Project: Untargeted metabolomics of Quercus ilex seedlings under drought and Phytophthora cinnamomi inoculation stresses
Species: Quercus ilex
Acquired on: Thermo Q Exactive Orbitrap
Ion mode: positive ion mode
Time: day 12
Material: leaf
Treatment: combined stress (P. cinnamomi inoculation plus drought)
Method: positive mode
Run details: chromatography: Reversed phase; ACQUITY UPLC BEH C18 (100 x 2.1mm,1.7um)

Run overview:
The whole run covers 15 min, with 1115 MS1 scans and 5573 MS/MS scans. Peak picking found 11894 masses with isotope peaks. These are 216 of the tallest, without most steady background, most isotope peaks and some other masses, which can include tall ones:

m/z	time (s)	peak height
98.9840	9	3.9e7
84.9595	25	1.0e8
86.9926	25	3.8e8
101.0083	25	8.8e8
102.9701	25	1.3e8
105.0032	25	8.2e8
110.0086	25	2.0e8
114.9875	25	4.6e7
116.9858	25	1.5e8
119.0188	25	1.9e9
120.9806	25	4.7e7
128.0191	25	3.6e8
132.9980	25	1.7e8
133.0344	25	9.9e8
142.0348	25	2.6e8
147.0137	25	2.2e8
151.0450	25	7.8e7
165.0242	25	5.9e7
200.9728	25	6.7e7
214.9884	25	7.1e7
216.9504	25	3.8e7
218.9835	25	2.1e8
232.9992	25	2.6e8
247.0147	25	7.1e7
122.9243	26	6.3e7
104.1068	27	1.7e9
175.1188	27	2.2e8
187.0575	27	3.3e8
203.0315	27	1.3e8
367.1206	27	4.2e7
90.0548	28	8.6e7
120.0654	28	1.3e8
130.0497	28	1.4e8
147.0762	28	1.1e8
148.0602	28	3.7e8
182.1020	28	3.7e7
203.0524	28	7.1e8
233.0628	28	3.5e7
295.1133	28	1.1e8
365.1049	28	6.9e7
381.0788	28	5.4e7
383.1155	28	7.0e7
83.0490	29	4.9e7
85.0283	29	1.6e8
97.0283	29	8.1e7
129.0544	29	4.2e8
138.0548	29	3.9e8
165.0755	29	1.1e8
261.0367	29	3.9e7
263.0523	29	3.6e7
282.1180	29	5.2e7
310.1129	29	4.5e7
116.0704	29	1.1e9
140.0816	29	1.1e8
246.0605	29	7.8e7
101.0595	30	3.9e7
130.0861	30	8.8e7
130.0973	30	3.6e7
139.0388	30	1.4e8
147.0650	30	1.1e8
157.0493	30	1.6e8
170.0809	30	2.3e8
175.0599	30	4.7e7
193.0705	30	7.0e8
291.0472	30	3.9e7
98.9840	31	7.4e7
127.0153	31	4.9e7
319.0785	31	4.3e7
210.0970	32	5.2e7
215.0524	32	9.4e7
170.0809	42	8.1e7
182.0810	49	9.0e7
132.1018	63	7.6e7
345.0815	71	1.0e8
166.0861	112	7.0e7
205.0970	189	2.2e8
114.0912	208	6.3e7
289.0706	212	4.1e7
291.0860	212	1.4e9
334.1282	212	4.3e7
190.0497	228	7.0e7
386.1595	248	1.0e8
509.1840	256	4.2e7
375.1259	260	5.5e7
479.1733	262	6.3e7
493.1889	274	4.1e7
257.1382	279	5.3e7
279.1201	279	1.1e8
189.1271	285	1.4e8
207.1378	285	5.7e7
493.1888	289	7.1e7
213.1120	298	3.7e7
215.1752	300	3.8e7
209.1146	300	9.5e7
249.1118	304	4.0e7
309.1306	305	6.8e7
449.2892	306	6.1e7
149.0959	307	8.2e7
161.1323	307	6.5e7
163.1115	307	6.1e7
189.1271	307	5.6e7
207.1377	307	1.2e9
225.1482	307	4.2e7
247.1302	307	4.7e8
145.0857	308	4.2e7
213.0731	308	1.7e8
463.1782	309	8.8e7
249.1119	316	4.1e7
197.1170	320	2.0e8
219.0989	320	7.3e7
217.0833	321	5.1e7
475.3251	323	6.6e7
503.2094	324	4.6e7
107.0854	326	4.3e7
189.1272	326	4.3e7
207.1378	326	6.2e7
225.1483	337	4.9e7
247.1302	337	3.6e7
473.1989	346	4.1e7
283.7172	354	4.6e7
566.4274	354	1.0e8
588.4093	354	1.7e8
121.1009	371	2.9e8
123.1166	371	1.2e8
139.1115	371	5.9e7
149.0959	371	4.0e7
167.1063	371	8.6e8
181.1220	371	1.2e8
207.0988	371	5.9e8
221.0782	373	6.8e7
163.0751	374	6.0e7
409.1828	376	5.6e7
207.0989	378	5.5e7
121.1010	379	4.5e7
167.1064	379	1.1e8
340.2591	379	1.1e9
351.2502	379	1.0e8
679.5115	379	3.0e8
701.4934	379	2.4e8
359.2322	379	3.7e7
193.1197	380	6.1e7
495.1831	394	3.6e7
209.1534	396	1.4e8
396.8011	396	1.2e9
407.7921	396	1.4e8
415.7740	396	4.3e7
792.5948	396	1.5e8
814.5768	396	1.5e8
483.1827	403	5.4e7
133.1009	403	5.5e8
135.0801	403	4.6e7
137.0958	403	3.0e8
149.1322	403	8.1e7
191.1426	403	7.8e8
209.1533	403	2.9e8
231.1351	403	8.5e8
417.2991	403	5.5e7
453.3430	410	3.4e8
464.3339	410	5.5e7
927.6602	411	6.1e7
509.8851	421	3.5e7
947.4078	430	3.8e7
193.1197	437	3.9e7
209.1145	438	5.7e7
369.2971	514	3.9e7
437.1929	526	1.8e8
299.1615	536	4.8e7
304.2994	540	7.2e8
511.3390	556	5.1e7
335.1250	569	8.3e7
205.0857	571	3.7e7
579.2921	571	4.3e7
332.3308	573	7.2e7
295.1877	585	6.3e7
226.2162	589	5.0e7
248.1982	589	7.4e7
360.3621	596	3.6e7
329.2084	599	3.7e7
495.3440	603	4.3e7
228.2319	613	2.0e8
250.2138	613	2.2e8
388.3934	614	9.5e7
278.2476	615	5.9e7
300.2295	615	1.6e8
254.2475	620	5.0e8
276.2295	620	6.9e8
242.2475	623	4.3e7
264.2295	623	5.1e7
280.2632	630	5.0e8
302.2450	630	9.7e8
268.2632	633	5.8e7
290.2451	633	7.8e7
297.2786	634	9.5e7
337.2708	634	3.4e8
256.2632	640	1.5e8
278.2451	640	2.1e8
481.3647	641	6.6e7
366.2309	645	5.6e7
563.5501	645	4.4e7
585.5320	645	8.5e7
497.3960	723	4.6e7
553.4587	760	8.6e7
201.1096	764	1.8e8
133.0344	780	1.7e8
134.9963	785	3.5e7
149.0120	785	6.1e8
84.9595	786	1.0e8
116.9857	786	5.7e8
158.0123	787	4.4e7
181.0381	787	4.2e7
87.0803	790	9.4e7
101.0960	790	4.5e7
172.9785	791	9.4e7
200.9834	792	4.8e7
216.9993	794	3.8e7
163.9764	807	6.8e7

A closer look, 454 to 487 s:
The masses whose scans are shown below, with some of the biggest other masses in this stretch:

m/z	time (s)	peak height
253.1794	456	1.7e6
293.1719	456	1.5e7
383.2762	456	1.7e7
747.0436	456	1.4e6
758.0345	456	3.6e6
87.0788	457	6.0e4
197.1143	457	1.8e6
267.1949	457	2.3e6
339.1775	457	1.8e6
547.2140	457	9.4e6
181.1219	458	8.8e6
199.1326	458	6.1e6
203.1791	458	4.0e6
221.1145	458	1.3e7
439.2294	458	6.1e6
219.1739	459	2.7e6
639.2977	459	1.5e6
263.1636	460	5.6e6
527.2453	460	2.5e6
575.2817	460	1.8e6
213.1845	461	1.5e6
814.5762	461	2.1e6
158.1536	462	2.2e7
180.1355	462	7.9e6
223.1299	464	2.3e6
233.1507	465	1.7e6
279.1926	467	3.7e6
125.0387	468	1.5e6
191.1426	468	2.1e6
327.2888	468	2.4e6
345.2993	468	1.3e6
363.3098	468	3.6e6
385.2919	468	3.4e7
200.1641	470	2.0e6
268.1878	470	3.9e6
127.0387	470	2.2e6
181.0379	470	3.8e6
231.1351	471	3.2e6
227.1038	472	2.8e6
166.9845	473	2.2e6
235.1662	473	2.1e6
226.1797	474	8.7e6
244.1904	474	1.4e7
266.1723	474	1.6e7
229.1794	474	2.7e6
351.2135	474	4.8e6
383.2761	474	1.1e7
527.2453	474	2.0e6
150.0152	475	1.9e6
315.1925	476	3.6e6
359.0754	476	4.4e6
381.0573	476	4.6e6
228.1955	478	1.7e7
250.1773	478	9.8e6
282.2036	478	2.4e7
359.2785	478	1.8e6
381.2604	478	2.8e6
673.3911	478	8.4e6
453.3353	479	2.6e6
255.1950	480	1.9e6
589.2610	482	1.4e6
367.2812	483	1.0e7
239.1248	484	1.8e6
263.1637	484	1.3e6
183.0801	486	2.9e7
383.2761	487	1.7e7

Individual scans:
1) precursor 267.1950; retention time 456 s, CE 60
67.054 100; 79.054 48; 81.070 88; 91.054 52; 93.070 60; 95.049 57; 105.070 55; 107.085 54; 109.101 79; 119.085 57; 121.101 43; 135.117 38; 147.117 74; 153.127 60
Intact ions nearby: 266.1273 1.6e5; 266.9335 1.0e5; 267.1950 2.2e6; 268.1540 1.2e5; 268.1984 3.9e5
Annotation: Composition C16H27O3+; not identified further.
Assigned peaks:
- 153.127 C10H17O+
- 147.117 C11H15+
- 135.117 C10H15+
- 121.101 C9H13+
- 119.085 C9H11+
- 109.101 C8H13+
- 107.085 C8H11+
- 105.070 C8H9+
- 95.049 C6H7O+
- 93.070 C7H9+
- 91.054 C7H7+
- 81.070 C6H9+
- 79.054 C6H7+
- 67.054 C5H7+

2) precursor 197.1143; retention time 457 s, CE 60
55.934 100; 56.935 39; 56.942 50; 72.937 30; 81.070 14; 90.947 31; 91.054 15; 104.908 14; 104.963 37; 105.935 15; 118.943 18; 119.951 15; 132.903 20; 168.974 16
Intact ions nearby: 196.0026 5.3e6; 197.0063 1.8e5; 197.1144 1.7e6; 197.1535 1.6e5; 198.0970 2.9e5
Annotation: Not annotated.

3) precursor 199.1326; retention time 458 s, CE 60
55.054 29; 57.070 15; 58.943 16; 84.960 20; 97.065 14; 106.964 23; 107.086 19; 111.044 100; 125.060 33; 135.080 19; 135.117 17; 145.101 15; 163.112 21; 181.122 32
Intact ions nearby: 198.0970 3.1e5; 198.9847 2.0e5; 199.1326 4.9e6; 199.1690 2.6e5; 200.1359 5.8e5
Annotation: Composition C11H19O3+; not identified further.
Assigned peaks:
- 181.122 C11H17O2+ loss of H2O
- 163.112 C11H15O+ loss of 2 H2O
- 145.101 C11H13+ loss of 3 H2O
- 135.117 C10H15+ loss of CH2O2 + H2O
- 135.080 C9H11O+
- 125.060 C7H9O2+ loss of C4H10O
- 111.044 C6H7O2+ loss of C5H12O
- 107.086 C8H11+ loss of C3H8O3
- 97.065 C6H9O+
- 57.070 C4H9+
- 55.054 C4H7+

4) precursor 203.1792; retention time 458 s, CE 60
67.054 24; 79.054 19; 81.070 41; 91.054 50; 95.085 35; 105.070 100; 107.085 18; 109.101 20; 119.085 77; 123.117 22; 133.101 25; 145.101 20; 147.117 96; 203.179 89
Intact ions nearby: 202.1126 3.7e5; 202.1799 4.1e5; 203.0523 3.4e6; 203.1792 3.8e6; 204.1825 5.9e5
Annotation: Composition C15H23+; not identified further.
Assigned peaks:
- 203.179 precursor
- 147.117 C11H15+ loss of C4H8
- 145.101 C11H13+ loss of C4H10
- 133.101 C10H13+ loss of C5H10
- 123.117 C9H15+ loss of C6H8
- 119.085 C9H11+ loss of C6H12
- 109.101 C8H13+ loss of C7H10
- 107.085 C8H11+ loss of C7H12
- 105.070 C8H9+ loss of C7H14
- 95.085 C7H11+
- 91.054 C7H7+
- 81.070 C6H9+
- 79.054 C6H7+
- 67.054 C5H7+

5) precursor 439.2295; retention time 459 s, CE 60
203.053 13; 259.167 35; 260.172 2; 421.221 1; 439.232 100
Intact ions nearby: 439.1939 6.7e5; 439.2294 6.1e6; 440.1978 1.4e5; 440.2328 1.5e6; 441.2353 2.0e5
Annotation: Likely formula C21H36O8 ([M+Na]+, ion C21H36NaO8+). Class: Prenol lipids.
Assigned peaks:
- 439.232 precursor
- 259.167 C15H24NaO2+
- 203.053 C6H12NaO6+

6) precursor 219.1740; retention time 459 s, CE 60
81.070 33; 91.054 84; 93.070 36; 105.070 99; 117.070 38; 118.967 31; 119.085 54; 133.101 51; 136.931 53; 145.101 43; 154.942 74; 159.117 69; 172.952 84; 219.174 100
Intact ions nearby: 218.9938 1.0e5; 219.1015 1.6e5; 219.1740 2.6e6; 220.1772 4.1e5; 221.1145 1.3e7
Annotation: Composition C15H23O+; not identified further.
Assigned peaks:
- 219.174 precursor
- 159.117 C12H15+ loss of C3H8O
- 145.101 C11H13+ loss of C4H10O
- 133.101 C10H13+ loss of C5H10O
- 119.085 C9H11+
- 117.070 C9H9+
- 105.070 C8H9+
- 93.070 C7H9+
- 91.054 C7H7+
- 81.070 C6H9+

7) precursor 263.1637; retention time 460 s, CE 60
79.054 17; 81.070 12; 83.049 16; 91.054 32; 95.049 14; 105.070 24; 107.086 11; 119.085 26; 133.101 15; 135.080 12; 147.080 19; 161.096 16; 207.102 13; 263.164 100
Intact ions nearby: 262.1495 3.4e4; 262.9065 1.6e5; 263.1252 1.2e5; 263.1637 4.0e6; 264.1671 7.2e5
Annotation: Composition C16H23O3+; not identified further.
Assigned peaks:
- 263.164 precursor
- 207.102 C12H15O3+ loss of C4H8
- 161.096 C11H13O+
- 147.080 C10H11O+
- 135.080 C9H11O+
- 133.101 C10H13+
- 119.085 C9H11+
- 107.086 C8H11+
- 105.070 C8H9+
- 95.049 C6H7O+
- 91.054 C7H7+
- 83.049 C5H7O+
- 81.070 C6H9+
- 79.054 C6H7+

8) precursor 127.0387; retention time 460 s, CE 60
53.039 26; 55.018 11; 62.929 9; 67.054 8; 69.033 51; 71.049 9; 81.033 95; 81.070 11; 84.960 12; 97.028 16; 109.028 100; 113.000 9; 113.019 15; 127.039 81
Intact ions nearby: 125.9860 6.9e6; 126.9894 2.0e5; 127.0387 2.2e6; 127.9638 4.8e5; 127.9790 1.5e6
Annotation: Composition C6H7O3+; not identified further. Class: Organooxygen compounds.
Assigned peaks:
- 127.039 precursor
- 109.028 C6H5O2+ loss of H2O
- 97.028 C5H5O2+ loss of CH2O
- 81.033 C5H5O+ loss of CH2O2
- 71.049 C4H7O+ loss of C2O2
- 69.033 C4H5O+ loss of C2H2O2
- 55.018 C3H3O+ loss of C3H4O2
- 53.039 C4H5+ loss of C2H2O3

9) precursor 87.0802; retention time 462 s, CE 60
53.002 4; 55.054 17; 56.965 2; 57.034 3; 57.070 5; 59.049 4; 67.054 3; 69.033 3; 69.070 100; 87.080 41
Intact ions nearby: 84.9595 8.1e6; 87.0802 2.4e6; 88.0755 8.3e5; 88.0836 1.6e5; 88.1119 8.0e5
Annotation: Likely formula C5H10O ([M+H]+, ion C5H11O+).
Chance of each structure for C5H10O [M+H]+:
- Cyclopentanol, OC1CCCC1, p=25%
- 2-Methyltetrahydrofuran, CC1CCCO1, p=5%
- Isoprenol, C=C(C)CCO, p=4%
- Tetrahydropyran, C1CCOCC1, p=3%
- not listed, p=63%
Assigned peaks:
- 87.080 precursor
- 69.070 C5H9+ loss of H2O
- 59.049 C3H7O+ loss of C2H4
- 57.070 C4H9+ loss of CH2O
- 55.054 C4H7+ loss of CH4O

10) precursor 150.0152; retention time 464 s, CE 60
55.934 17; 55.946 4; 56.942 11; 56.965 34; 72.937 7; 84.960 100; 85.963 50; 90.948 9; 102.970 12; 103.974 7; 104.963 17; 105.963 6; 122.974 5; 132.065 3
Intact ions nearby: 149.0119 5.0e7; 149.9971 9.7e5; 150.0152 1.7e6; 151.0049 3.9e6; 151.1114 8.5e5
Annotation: Likely inorganic or metal-containing ion. The spectrum may be mixed.

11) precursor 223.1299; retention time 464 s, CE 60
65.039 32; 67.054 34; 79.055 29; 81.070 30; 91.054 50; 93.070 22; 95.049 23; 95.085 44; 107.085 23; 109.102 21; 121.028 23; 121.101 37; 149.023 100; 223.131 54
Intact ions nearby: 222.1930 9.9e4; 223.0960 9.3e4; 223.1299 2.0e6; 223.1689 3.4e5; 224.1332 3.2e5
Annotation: Ion formula probably C11H20NaO3+. The call may need more than this one scan.
Assigned peaks:
- 223.131 precursor
- 121.101 C9H13+
- 109.102 C8H13+
- 107.085 C8H11+
- 95.085 C7H11+
- 95.049 C6H7O+
- 93.070 C7H9+
- 91.054 C7H7+
- 81.070 C6H9+
- 79.055 C6H7+
- 67.054 C5H7+
- 65.039 C5H5+

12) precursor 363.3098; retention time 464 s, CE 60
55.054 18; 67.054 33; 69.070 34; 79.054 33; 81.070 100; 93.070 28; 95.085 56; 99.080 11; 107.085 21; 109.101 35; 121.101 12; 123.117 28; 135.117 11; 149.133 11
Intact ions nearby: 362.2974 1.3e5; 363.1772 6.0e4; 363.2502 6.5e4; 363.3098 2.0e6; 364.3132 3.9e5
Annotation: Likely formula C20H42O5 ([M+H]+, ion C20H43O5+).
Assigned peaks:
- 149.133 C11H17+
- 135.117 C10H15+
- 123.117 C9H15+
- 121.101 C9H13+
- 109.101 C8H13+
- 107.085 C8H11+
- 99.080 C6H11O+
- 95.085 C7H11+
- 93.070 C7H9+
- 81.070 C6H9+
- 79.054 C6H7+
- 69.070 C5H9+
- 67.054 C5H7+
- 55.054 C4H7+

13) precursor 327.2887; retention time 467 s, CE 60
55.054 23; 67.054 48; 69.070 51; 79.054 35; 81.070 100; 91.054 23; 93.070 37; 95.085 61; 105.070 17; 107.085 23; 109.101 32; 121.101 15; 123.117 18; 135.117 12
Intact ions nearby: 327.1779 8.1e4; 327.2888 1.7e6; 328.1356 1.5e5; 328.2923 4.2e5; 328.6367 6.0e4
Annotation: Elutes with scan 12, and together they fit one molecule, C20H42O5, as [M+H]+ there and [M+H-2H2O]+ here. The ion is then C20H39O3+.
Assigned peaks:
- 135.117 C10H15+
- 123.117 C9H15+
- 121.101 C9H13+
- 109.101 C8H13+
- 107.085 C8H11+
- 105.070 C8H9+
- 95.085 C7H11+
- 93.070 C7H9+
- 91.054 C7H7+
- 81.070 C6H9+
- 79.054 C6H7+
- 69.070 C5H9+
- 67.054 C5H7+
- 55.054 C4H7+

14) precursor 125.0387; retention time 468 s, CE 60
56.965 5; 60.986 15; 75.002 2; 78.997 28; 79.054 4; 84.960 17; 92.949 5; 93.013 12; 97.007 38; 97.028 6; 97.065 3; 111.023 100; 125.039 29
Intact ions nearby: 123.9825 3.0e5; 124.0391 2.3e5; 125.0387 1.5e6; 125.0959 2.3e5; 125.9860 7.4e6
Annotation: Likely aluminium adduct ion: AlC2H10O4+.

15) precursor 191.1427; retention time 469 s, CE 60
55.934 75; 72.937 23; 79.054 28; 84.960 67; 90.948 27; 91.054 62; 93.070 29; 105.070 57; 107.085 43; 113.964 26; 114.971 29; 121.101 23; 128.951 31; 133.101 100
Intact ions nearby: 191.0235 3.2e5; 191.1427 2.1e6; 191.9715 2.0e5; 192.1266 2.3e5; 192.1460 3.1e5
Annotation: Composition C13H19O+; not identified further.
Assigned peaks:
- 133.101 C10H13+ loss of C3H6O
- 121.101 C9H13+ loss of C4H6O
- 107.085 C8H11+ loss of C5H8O
- 105.070 C8H9+ loss of C5H10O
- 93.070 C7H9+ loss of C6H10O
- 91.054 C7H7+
- 79.054 C6H7+

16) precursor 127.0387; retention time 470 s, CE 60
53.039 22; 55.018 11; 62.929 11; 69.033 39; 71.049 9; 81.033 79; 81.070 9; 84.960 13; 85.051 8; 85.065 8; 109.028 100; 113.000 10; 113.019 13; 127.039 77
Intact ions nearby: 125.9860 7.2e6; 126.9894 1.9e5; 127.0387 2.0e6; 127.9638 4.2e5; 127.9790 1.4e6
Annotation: Composition C6H7O3+; not identified further. Class: Organooxygen compounds.
Assigned peaks:
- 127.039 precursor
- 109.028 C6H5O2+ loss of H2O
- 81.033 C5H5O+ loss of CH2O2
- 71.049 C4H7O+ loss of C2O2
- 69.033 C4H5O+ loss of C2H2O2
- 55.018 C3H3O+ loss of C3H4O2
- 53.039 C4H5+ loss of C2H2O3

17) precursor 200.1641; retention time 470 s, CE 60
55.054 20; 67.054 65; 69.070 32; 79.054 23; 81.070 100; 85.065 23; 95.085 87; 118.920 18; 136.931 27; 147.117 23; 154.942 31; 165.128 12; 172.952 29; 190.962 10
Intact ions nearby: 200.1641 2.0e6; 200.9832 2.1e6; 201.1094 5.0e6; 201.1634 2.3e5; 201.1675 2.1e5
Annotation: Composition C11H22NO2+; not identified further.
Assigned peaks:
- 165.128 C11H17O+ loss of H2O + NH3
- 147.117 C11H15+ loss of 2 H2O + NH3
- 95.085 C7H11+
- 85.065 C5H9O+
- 81.070 C6H9+
- 79.054 C6H7+
- 69.070 C5H9+
- 67.054 C5H7+
- 55.054 C4H7+

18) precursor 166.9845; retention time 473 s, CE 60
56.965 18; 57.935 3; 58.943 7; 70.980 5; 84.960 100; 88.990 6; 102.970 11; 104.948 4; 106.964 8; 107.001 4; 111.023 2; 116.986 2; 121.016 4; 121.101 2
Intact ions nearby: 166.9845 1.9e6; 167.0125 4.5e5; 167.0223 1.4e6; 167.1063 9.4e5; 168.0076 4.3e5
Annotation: Likely inorganic or metal-containing ion. The spectrum may be mixed.

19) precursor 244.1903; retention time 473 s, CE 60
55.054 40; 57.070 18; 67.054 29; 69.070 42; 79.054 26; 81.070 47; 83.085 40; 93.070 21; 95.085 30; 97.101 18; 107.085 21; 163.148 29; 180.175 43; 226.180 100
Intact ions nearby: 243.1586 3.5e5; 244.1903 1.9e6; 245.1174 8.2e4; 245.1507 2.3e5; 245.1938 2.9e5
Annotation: Likely formula C13H25NO3 ([M+H]+, ion C13H26NO3+). Class: Fatty Acyls.
Chance of each structure for C13H25NO3 [M+H]+:
- 13-amino-13-oxotridecanoic acid, NC(=O)CCCCCCCCCCCC(=O)O (in silico), p=21%
- not listed, p=79%
Assigned peaks:
- 226.180 C13H24NO2+ loss of H2O
- 180.175 C12H22N+ loss of CH2O2 + H2O
- 163.148 C12H19+
- 107.085 C8H11+
- 97.101 C7H13+
- 95.085 C7H11+
- 93.070 C7H9+
- 83.085 C6H11+
- 81.070 C6H9+
- 79.054 C6H7+
- 69.070 C5H9+
- 67.054 C5H7+
- 57.070 C4H9+
- 55.054 C4H7+

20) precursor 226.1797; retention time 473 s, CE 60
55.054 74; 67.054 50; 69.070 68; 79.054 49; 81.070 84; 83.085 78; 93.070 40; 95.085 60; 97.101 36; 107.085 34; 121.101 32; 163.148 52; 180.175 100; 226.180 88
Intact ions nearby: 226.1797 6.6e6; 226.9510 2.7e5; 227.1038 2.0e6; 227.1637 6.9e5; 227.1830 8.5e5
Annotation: Elutes with scan 19, and the two masses fit one molecule, C13H25NO3, as [M+H]+ there and [M+H-H2O]+ here. That would make the ion C13H24NO2+.
Assigned peaks:
- 226.180 precursor
- 180.175 C12H22N+ loss of CH2O2
- 163.148 C12H19+ loss of CH5NO2
- 121.101 C9H13+
- 107.085 C8H11+
- 97.101 C7H13+
- 95.085 C7H11+
- 93.070 C7H9+
- 83.085 C6H11+
- 81.070 C6H9+
- 79.054 C6H7+
- 69.070 C5H9+
- 67.054 C5H7+
- 55.054 C4H7+

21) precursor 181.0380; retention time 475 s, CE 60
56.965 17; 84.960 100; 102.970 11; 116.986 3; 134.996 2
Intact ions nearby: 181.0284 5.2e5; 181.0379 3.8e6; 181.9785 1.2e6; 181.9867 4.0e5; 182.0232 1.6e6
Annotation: Likely inorganic or metal-containing ion.

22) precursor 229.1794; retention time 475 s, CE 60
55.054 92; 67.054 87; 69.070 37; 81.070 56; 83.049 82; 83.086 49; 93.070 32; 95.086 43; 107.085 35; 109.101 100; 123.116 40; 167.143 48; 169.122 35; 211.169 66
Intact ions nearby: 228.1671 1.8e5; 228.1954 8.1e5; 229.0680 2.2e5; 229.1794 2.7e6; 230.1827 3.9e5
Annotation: Composition C13H25O3+; not identified further.
Assigned peaks:
- 211.169 C13H23O2+ loss of H2O
- 169.122 C10H17O2+ loss of C3H8O
- 167.143 C11H19O+ loss of C2H6O2
- 123.116 C9H15+
- 109.101 C8H13+
- 107.085 C8H11+
- 95.086 C7H11+
- 93.070 C7H9+
- 83.086 C6H11+
- 83.049 C5H7O+
- 81.070 C6H9+
- 69.070 C5H9+
- 67.054 C5H7+
- 55.054 C4H7+

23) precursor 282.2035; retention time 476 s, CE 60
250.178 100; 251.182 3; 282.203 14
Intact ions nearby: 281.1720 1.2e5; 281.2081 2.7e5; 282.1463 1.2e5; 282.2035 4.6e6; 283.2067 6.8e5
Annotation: Ion formula probably C14H29NNaO3+.
Assigned peaks:
- 282.203 precursor
- 250.178 C13H25NNaO2+ loss of CH4O

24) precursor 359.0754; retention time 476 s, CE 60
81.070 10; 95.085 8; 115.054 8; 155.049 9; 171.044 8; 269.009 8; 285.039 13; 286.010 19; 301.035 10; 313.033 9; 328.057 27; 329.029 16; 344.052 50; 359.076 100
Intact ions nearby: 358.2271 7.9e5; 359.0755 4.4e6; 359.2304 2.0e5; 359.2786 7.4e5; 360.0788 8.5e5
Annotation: Likely formula C18H14O8 ([M+H]+, ion C18H15O8+).
Chance of each structure for C18H14O8 [M+H]+:
- COc1cc2c(=O)oc3c(OC)c(OC)cc4c(=O)oc(c1OC)c2c34, p=13%
- not listed, p=87%
Assigned peaks:
- 359.076 precursor
- 344.052 C17H12O8+•
- 329.029 C16H9O8+ loss of C2H6
- 328.057 C17H12O7+•
- 301.035 C15H9O7+ loss of C3H6O
- 285.039 C15H9O6+ loss of C3H6O2
- 171.044 C11H7O2+
- 155.049 C11H7O+
- 115.054 C9H7+
- 81.070 C6H9+

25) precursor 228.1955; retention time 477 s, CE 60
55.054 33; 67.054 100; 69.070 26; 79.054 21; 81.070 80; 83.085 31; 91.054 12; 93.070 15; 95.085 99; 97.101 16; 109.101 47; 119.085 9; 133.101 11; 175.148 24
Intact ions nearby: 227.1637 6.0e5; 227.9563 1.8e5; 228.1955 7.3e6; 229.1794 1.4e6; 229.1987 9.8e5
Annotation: Composition C13H26NO2+; not identified further.
Assigned peaks:
- 175.148 C13H19+ loss of 2 H2O + NH3
- 133.101 C10H13+
- 119.085 C9H11+
- 109.101 C8H13+
- 97.101 C7H13+
- 95.085 C7H11+
- 93.070 C7H9+
- 91.054 C7H7+
- 83.085 C6H11+
- 81.070 C6H9+
- 79.054 C6H7+
- 69.070 C5H9+
- 67.054 C5H7+
- 55.054 C4H7+

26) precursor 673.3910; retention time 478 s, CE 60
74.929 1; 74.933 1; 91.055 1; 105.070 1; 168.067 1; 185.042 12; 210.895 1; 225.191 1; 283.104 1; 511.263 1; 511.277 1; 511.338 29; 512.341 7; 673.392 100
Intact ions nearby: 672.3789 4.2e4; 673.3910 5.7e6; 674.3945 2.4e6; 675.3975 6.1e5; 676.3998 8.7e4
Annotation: Likely formula C36H58O10 ([M+Na]+, ion C36H58NaO10+). Class: Prenol lipids.
Chance of each structure for C36H58O10 [M+Na]+:
- Pedunculoside, CC1CCC2(C(=O)OC3OC(CO)C(O)C(O)C3O)CCC3(C)C(=CCC4C5(C)CCC(O)C(C)(CO)C5CCC43C)C2C1(C)O, p=7%
- CC1C(CO)CCC2(C(=O)OC3OC(CO)C(O)C(O)C3O)CCC3(C)C(=CCC4C5(C)CC(O)C(O)C(C)(C)C5CCC43C)C12, p=4%
- Rosamultin, CC1CCC2(C(=O)OC3OC(CO)C(O)C(O)C3O)CCC3(C)C(=CCC4C5(C)CC(O)C(O)C(C)(C)C5CCC43C)C2C1(C)O, p=3%
- not listed, p=86%
Assigned peaks:
- 673.392 precursor
- 511.338 C30H48NaO5+
- 185.042 C6H10NaO5+

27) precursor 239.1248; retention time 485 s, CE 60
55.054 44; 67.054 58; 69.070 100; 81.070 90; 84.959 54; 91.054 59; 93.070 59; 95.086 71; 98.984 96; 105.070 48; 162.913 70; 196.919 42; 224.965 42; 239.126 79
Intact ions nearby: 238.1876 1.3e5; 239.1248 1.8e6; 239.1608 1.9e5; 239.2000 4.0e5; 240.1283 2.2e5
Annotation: Ion formula probably C11H20NaO4+. The call may need more than this one scan.
Assigned peaks:
- 239.126 precursor
- 105.070 C8H9+
- 95.086 C7H11+
- 93.070 C7H9+
- 91.054 C7H7+
- 81.070 C6H9+
- 69.070 C5H9+
- 67.054 C5H7+
- 55.054 C4H7+

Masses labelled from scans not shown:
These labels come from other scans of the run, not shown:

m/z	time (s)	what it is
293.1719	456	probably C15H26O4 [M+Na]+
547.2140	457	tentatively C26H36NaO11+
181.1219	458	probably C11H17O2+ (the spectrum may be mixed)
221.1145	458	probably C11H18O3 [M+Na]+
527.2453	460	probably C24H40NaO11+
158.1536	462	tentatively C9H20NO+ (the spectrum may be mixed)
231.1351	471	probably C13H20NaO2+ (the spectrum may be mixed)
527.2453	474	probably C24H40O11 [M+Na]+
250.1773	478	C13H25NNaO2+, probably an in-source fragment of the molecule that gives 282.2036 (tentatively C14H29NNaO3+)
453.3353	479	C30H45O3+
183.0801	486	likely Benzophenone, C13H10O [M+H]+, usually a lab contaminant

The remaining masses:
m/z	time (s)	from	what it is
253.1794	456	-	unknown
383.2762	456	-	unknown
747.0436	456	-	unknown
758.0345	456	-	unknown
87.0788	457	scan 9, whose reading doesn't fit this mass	unknown
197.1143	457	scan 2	unknown
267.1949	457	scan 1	C16H27O3+
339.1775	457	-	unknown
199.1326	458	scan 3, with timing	probably [M+H]+ of the molecule that gives 221.1145 (C11H18O3)
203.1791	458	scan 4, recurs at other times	C15H23+ (perhaps background, or a peak's tail)
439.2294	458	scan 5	probably C21H36O8 [M+Na]+
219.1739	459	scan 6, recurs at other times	C15H23O+ (perhaps background, or a peak's tail)
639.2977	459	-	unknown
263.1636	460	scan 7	C16H23O3+
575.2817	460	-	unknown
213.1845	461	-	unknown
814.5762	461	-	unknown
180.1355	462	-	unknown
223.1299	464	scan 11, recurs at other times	tentatively C11H20NaO3+ (perhaps background, or a peak's tail)
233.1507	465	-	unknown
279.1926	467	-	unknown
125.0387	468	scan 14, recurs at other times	probably an aluminium adduct ion (perhaps background, or a peak's tail)
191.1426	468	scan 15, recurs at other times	C13H19O+ (perhaps background, or a peak's tail)
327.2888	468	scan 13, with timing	probably [M+H-2H2O]+ of the molecule that gives 363.3098 (C20H42O5)
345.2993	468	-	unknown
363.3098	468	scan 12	probably C20H42O5 [M+H]+
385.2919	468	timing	probably [M+Na]+ of the molecule that gives 363.3098 (C20H42O5)
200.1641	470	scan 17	C11H22NO2+
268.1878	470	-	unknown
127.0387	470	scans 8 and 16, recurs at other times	C6H7O3+ (perhaps background, or a peak's tail)
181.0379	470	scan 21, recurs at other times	probably an inorganic or metal-containing ion (perhaps background, or a peak's tail)
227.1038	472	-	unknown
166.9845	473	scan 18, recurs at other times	probably an inorganic or metal-containing ion (perhaps background, or a peak's tail)
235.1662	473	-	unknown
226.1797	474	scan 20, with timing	probably [M+H-H2O]+ of the molecule that gives 244.1904 (C13H25NO3)
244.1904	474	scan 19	probably C13H25NO3 [M+H]+
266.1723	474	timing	probably [M+Na]+ of the molecule that gives 244.1904 (C13H25NO3)
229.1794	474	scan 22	C13H25O3+
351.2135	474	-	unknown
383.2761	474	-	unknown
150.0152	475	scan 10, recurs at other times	probably an inorganic or metal-containing ion (perhaps background, or a peak's tail)
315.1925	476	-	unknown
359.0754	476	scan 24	probably C18H14O8 [M+H]+
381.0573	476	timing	probably [M+Na]+ of the molecule that gives 359.0754 (C18H14O8)
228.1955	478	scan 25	C13H26NO2+
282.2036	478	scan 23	tentatively C14H29NNaO3+
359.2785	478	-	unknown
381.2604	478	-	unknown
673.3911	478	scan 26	probably C36H58O10 [M+Na]+
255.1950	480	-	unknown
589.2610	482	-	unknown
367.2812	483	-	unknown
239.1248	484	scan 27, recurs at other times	tentatively C11H20NaO4+ (perhaps background, or a peak's tail)
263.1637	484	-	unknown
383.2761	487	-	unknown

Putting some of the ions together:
- At 458 s, 2 masses probably come from one molecule, C11H18O3: 221.1145 [M+Na]+ and 199.1326 [M+H]+.
- At 468 s, 3 masses probably come from one molecule, C20H42O5: 363.3098 [M+H]+, 385.2919 [M+Na]+ and 327.2888 [M+H-2H2O]+.
- At 474 s, 3 masses probably come from one molecule, C13H25NO3: 244.1904 [M+H]+, 266.1723 [M+Na]+ and 226.1797 [M+H-H2O]+.
- At 476 s, 2 masses probably come from one molecule, C18H14O8: 359.0754 [M+H]+ and 381.0573 [M+Na]+.